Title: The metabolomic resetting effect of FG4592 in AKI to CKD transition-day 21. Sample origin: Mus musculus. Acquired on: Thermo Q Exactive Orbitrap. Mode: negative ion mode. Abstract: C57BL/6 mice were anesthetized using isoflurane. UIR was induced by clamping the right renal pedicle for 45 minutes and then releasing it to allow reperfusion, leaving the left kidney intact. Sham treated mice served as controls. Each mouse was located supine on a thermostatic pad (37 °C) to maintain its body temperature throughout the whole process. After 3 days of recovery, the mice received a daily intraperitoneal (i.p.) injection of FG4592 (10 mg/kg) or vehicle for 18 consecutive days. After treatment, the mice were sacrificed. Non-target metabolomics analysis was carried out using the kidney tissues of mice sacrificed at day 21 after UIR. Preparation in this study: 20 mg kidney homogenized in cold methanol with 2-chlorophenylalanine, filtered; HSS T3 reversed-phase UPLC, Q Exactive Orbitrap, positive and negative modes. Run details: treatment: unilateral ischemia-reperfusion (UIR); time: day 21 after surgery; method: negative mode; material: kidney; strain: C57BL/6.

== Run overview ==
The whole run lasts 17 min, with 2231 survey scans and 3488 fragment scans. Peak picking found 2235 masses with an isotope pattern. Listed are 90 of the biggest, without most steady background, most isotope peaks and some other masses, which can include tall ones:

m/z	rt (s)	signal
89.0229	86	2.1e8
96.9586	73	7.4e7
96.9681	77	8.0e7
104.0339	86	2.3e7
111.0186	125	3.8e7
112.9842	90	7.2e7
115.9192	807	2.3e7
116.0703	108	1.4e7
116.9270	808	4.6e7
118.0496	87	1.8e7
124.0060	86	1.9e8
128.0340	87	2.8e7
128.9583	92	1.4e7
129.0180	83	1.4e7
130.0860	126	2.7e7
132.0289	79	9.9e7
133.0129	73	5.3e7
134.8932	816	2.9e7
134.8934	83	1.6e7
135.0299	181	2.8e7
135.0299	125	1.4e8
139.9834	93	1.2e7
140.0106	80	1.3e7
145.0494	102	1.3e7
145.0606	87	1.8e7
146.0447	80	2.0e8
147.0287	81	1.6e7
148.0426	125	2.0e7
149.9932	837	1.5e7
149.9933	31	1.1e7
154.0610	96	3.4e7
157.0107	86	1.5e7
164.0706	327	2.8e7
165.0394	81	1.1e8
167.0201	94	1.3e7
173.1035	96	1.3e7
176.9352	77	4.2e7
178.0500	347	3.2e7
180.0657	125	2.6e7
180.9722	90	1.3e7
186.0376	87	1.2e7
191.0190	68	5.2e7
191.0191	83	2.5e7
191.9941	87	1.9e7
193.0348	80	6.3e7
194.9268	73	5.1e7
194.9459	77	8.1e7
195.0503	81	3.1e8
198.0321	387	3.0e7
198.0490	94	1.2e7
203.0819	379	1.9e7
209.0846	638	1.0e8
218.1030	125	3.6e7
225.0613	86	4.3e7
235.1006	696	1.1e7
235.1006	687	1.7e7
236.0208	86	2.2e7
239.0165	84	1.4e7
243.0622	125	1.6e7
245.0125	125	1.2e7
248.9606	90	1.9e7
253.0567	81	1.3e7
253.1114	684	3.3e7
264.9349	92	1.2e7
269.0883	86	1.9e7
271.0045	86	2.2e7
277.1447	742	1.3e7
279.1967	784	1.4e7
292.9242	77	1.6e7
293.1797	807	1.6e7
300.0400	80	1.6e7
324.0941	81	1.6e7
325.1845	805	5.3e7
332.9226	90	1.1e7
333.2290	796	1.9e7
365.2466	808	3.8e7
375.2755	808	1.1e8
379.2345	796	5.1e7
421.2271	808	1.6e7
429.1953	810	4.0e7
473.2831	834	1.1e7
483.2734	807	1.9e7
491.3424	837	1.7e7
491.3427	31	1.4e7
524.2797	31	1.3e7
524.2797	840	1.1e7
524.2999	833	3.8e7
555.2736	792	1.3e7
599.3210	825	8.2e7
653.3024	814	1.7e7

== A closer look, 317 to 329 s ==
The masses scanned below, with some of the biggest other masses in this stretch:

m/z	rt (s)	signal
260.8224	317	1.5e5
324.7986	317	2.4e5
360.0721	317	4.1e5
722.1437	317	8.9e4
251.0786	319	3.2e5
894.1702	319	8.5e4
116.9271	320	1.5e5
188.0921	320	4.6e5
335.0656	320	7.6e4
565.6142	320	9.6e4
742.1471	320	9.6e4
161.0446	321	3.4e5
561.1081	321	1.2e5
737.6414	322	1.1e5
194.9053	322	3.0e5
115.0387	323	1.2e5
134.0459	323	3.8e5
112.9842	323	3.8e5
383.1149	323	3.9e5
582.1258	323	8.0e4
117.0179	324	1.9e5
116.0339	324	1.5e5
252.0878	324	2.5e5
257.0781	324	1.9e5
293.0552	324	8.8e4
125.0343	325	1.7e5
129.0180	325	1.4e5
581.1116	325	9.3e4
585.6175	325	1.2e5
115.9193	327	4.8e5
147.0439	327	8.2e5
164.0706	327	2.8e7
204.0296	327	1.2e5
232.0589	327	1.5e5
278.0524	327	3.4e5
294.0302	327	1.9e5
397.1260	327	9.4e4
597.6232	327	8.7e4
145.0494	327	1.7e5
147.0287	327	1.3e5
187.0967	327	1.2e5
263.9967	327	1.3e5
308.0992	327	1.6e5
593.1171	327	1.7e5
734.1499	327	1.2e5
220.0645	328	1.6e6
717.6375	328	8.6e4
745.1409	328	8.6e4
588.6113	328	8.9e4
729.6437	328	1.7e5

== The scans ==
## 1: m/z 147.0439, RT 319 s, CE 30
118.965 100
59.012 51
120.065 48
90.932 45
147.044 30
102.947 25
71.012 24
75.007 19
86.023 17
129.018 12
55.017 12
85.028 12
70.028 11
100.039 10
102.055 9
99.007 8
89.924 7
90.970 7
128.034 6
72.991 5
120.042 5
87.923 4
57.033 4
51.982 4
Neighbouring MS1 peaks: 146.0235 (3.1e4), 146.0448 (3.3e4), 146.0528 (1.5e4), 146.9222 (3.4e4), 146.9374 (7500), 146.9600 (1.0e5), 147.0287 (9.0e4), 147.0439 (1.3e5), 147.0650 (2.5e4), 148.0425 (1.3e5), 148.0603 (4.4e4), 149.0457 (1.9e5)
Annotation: Fragments with one fitting formula: 70.028 C3H4NO-, 55.017 C3H3O-. The spectrum may be mixed.

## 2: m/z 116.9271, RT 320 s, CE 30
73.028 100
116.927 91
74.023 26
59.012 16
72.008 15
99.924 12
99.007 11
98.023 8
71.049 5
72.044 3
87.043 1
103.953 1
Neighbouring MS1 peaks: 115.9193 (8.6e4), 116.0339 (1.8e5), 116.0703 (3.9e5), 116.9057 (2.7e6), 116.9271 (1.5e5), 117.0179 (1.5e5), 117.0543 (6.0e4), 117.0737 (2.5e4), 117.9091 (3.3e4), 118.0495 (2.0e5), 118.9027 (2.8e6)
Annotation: No annotation. The spectrum may be mixed.

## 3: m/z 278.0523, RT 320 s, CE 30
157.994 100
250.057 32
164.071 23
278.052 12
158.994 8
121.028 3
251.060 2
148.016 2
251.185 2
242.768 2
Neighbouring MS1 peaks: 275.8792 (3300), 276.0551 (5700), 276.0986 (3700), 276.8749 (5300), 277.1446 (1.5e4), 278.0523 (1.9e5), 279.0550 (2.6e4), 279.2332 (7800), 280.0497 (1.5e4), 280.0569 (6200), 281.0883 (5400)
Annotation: Mass differences fit CO to 250.057. Formula candidates: C10H16NO4S2- 0.22.

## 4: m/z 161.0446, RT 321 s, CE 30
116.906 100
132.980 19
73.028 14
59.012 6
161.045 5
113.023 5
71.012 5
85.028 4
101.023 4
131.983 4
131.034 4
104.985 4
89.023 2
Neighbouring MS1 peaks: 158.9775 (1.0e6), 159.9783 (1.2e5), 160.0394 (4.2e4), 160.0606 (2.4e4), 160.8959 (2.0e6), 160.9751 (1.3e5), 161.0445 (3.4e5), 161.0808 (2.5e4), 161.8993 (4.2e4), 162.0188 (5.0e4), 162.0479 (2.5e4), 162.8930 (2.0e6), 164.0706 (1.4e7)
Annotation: Tentative composition C6H9O5-. Much of the strong signal is not assigned to this ion. The spectrum may be mixed.

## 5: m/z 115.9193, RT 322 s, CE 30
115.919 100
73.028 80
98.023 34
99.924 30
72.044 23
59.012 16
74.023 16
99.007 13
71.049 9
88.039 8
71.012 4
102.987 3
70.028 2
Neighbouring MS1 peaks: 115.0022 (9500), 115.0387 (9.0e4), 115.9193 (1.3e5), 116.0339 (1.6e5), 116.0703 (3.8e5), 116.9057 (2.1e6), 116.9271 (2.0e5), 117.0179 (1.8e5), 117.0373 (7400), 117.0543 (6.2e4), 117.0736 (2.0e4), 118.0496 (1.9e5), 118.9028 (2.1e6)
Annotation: No annotation. The spectrum may be mixed.

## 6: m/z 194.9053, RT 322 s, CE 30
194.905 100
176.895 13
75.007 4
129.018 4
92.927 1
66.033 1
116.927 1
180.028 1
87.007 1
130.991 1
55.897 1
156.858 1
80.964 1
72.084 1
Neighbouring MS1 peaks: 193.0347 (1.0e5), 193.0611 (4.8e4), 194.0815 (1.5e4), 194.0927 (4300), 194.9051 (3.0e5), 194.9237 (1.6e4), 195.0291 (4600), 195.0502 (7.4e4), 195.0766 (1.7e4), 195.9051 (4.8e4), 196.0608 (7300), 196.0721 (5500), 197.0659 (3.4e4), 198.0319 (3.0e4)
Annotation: Reads as inorganic or metal-containing ion. (p = 0.80)

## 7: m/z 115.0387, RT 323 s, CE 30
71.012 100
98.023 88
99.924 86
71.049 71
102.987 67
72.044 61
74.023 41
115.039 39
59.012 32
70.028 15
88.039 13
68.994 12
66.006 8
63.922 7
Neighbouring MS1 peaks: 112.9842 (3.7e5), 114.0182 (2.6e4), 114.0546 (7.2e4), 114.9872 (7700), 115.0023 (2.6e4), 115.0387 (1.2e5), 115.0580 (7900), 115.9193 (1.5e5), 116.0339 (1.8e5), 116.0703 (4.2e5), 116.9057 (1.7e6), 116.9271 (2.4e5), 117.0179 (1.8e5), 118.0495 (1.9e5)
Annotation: Mass differences fit CO2 to 71.049. Fragments with one fitting formula: 74.023 C2H4NO2-, 71.012 C3H3O2-, 70.028 C3H4NO-, 59.012 C2H3O2-. Often a marker: 74.023 (glycinate); isomers are possible.

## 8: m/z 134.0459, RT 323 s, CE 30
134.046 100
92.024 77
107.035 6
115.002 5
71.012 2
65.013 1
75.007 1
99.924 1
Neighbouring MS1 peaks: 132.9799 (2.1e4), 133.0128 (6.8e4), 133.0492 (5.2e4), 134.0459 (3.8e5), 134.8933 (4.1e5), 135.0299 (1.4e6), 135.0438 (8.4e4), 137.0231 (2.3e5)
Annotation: No confident match or formula.

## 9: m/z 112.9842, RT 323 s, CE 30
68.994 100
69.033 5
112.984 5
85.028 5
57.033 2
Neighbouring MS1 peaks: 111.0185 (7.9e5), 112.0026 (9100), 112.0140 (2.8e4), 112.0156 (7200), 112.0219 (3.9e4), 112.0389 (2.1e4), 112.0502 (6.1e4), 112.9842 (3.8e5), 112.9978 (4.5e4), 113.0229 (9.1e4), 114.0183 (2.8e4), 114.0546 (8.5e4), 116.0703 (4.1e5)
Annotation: Likely Trifluoroacetic acid, O=C(O)C(F)(F)F (C2HF3O2, [M-H]-). (p = 0.82). Likely class: Carboxylic acids and derivatives.
Peaks:
- m/z 68.994 CF3- (loss of CO2)
- m/z 112.984 C2F3O2- precursor
Candidates for C2HF3O2 [M-H]-, with the chance of each:
- Trifluoroacetic acid, O=C(O)C(F)(F)F: 82%
- not listed: 18%

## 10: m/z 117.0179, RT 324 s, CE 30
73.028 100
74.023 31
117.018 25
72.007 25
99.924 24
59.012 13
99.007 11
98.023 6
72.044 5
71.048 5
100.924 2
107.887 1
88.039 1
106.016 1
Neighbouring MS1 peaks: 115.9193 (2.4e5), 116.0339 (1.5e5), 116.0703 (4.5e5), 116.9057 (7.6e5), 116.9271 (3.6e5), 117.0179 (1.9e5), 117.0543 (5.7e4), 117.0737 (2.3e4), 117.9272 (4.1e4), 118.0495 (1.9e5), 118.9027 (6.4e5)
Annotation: Mass differences fit CO2 to 73.028. Fragments with one fitting formula: 73.028 C3H5O2-, 72.007 C2H2NO2-, 59.012 C2H3O2-. The spectrum may be mixed.

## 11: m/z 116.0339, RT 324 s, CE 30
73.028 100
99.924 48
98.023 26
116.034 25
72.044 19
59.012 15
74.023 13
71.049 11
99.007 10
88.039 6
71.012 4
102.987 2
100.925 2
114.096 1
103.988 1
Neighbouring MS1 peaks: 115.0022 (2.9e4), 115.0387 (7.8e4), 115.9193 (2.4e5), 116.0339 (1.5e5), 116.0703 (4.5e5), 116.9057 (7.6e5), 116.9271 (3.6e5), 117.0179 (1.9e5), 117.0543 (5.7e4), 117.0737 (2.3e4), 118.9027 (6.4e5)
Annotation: Ion C4H6NO3-, likely [M-H]- of C4H7NO3; structure open. This scan alone may not settle the call. (p = 0.90) The spectrum may be mixed.
Peaks:
- m/z 59.012 C2H3O2- (loss of C2H3NO)
- m/z 72.044 C3H6NO- (loss of CO2)
- m/z 73.028 C3H5O2- (loss of HNCO)
- m/z 74.023 C2H4NO2- (loss of C2H2O)
- m/z 88.039 C3H6NO2- (loss of CO)
- m/z 98.023 C4H4NO2- (loss of H2O)
- m/z 99.007 C4H3O3- (loss of NH3)
- m/z 116.034 C4H6NO3- precursor
Candidates for C4H7NO3 [M-H]-, with the chance of each:
- Succinamic acid, NC(=O)CCC(=O)O: 44%
- 3-amino-2-methyl-3-oxopropanoic acid, CC(C(N)=O)C(=O)O: 5%
- not listed: 51%

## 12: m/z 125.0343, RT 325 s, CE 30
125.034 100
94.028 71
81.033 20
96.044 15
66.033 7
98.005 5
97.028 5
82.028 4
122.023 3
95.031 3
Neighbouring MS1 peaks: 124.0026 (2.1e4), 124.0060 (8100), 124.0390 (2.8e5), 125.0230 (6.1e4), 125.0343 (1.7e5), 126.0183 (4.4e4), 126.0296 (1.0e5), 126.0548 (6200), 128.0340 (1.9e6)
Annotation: Ion C5H5N2O2-, likely [M-H]- of C5H6N2O2; structure open.

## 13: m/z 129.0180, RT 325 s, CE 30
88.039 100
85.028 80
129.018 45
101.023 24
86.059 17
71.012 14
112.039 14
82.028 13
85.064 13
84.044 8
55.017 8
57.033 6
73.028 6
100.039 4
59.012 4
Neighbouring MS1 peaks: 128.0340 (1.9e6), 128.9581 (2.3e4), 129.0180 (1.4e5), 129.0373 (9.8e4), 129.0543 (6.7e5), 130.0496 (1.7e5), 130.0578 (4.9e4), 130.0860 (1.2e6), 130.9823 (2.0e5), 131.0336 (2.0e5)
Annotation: Composition C5H5O4-; not identified further. This scan alone may not settle the call. The spectrum may be mixed.

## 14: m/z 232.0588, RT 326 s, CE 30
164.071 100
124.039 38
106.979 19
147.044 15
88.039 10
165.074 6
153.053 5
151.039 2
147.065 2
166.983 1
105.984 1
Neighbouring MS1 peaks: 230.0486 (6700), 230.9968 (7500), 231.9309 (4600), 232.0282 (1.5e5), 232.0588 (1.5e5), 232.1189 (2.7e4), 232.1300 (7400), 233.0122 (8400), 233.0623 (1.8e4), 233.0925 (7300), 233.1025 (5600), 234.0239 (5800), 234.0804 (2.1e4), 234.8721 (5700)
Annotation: Likely Phenylalanine, NC(Cc1ccccc1)C(=O)O (C9H11NO2, [M-H+HCOONa]-). (p = 0.81) Likely class: Carboxylic acids and derivatives. Another ion of the same compound would help confirm this. The spectrum may be mixed.
Peaks:
- m/z 88.039 C3H6NO2- (loss of C7H5NaO2)
- m/z 124.039 C6H6NO2- (loss of C4H5NaO2)
- m/z 147.044 C9H7O2- (*C(Cc1ccccc1)C(=O)O)
- m/z 164.071 C9H10NO2- (loss of CHNaO2)

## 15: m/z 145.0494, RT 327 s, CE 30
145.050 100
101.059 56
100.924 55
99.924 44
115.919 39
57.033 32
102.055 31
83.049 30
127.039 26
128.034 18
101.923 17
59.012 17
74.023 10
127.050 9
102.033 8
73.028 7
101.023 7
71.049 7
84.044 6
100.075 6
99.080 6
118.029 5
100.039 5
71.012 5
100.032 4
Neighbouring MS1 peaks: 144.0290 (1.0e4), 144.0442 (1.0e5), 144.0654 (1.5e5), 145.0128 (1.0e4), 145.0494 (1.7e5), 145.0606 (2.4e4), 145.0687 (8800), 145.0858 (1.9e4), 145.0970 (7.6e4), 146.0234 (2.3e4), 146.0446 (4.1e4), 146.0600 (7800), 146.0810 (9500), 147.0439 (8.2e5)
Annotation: Mass differences fit H2O to 127.039, CO2 to 101.059, C2H2O3 to 71.049. Fragments with one fitting formula: 74.023 C2H4NO2-, 73.028 C3H5O2-, 71.012 C3H3O2-, 59.012 C2H3O2-, 57.033 C3H5O-. Often a marker: 74.023 (glycinate); isomers are possible.

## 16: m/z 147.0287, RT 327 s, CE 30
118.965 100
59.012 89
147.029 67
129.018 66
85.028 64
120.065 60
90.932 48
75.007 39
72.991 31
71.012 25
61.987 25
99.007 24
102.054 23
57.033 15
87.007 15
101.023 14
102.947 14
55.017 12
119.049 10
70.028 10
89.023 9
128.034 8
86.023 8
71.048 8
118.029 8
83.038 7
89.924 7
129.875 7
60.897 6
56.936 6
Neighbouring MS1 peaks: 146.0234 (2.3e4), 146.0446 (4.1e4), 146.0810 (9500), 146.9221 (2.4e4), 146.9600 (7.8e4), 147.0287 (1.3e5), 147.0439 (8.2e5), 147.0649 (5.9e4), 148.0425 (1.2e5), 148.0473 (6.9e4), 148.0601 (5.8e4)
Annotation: Tentative composition C5H7O5-. (p = 0.71) The spectrum may be mixed.
Peaks:
- m/z 55.017 C3H3O- (loss of C2H4O4)
- m/z 57.033 C3H5O- (loss of C2H2O4)
- m/z 59.012 C2H3O2- (loss of C3H4O3)
- m/z 71.012 C3H3O2- (loss of C2H4O3)
- m/z 72.991 C2HO3- (loss of C3H6O2)
- m/z 75.007 C2H3O3- (loss of C3H4O2)
- m/z 85.028 C4H5O2- (loss of CH2O3)
- m/z 87.007 C3H3O3- (loss of C2H4O2)
- m/z 89.023 C3H5O3- (loss of C2H2O2)
- m/z 99.007 C4H3O3- (loss of CH4O2)
- m/z 101.023 C4H5O3- (loss of CH2O2)
- m/z 129.018 C5H5O4- (loss of H2O)
- m/z 147.029 C5H7O5- precursor

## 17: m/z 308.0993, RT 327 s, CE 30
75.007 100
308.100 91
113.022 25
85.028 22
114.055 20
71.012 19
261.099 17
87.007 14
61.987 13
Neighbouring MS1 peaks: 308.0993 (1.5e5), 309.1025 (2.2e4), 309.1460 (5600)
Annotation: Fragments with one fitting formula: 87.007 C3H3O3-, 75.007 C2H3O3-, 71.012 C3H3O2-.

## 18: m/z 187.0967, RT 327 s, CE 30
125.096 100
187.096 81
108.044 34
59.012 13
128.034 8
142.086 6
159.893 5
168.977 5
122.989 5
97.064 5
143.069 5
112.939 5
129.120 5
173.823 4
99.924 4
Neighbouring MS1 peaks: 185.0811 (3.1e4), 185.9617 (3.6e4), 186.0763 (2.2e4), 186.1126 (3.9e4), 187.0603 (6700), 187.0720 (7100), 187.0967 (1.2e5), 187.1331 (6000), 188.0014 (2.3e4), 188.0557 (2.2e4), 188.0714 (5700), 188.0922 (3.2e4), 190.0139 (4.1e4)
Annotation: [M-H]- of C9H16O4; best candidate, uncertain: Azelaic acid, O=C(O)CCCCCCCC(=O)O. (p = 0.51). Likely class: Fatty Acyls.
Peaks:
- m/z 59.012 C2H3O2- (loss of C7H12O2)
- m/z 97.064 C6H9O- (loss of C3H6O3)
- m/z 125.096 C8H13O- (loss of CH2O3)
- m/z 143.069 C7H11O3- (loss of C2H4O)
- m/z 187.096 C9H15O4- precursor
Candidates for C9H16O4 [M-H]-, with the chance of each:
- Azelaic acid, O=C(O)CCCCCCCC(=O)O: 51%
- 3-ethylheptanedioic acid, CCC(CCCC(=O)O)CC(=O)O: 6%
- 3,4-dimethylheptanedioic acid, CC(CCC(=O)O)C(C)CC(=O)O: 5%
- not listed: 38%

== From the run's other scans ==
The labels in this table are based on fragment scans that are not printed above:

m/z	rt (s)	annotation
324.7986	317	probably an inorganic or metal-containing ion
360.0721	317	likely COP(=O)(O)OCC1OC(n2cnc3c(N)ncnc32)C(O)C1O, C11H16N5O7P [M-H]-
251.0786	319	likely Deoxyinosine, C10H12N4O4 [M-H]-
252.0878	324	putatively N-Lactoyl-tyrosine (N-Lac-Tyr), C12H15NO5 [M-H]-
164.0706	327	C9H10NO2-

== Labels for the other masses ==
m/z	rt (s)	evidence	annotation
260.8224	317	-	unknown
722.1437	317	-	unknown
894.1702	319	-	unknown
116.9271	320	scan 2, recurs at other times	unknown (perhaps background, or a peak's tail)
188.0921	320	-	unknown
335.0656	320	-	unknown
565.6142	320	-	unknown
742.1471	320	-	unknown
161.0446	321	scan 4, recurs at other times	tentatively C6H9O5- (the spectrum may be mixed) (perhaps background, or a peak's tail)
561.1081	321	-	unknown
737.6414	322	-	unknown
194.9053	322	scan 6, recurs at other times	probably an inorganic or metal-containing ion (perhaps background, or a peak's tail)
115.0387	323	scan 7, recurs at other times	unknown (perhaps background, or a peak's tail)
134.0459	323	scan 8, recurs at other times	unknown (perhaps background, or a peak's tail)
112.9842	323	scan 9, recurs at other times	likely Trifluoroacetic acid, C2HF3O2 [M-H]-, usually a lab contaminant (perhaps background, or a peak's tail)
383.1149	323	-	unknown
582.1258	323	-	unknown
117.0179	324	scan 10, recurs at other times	unknown (perhaps background, or a peak's tail)
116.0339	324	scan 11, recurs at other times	probably C4H7NO3 [M-H]- (the spectrum may be mixed) (perhaps background, or a peak's tail)
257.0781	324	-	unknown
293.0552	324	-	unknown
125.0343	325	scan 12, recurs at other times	probably C5H6N2O2 [M-H]- (perhaps background, or a peak's tail)
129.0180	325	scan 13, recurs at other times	probably C5H5O4- (the spectrum may be mixed) (perhaps background, or a peak's tail)
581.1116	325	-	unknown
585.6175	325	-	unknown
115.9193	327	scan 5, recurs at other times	unknown (perhaps background, or a peak's tail)
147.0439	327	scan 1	unknown
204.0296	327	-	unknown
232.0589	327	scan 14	likely Phenylalanine, C9H11NO2 [M-H+HCOONa]- (the spectrum may be mixed)
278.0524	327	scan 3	unknown
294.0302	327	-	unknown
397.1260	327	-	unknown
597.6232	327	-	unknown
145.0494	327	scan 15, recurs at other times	unknown (perhaps background, or a peak's tail)
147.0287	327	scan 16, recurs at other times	tentatively C5H7O5- (the spectrum may be mixed) (perhaps background, or a peak's tail)
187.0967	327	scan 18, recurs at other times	tentatively Azelaic acid, C9H16O4 [M-H]- (perhaps background, or a peak's tail)
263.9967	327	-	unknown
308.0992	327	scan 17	unknown
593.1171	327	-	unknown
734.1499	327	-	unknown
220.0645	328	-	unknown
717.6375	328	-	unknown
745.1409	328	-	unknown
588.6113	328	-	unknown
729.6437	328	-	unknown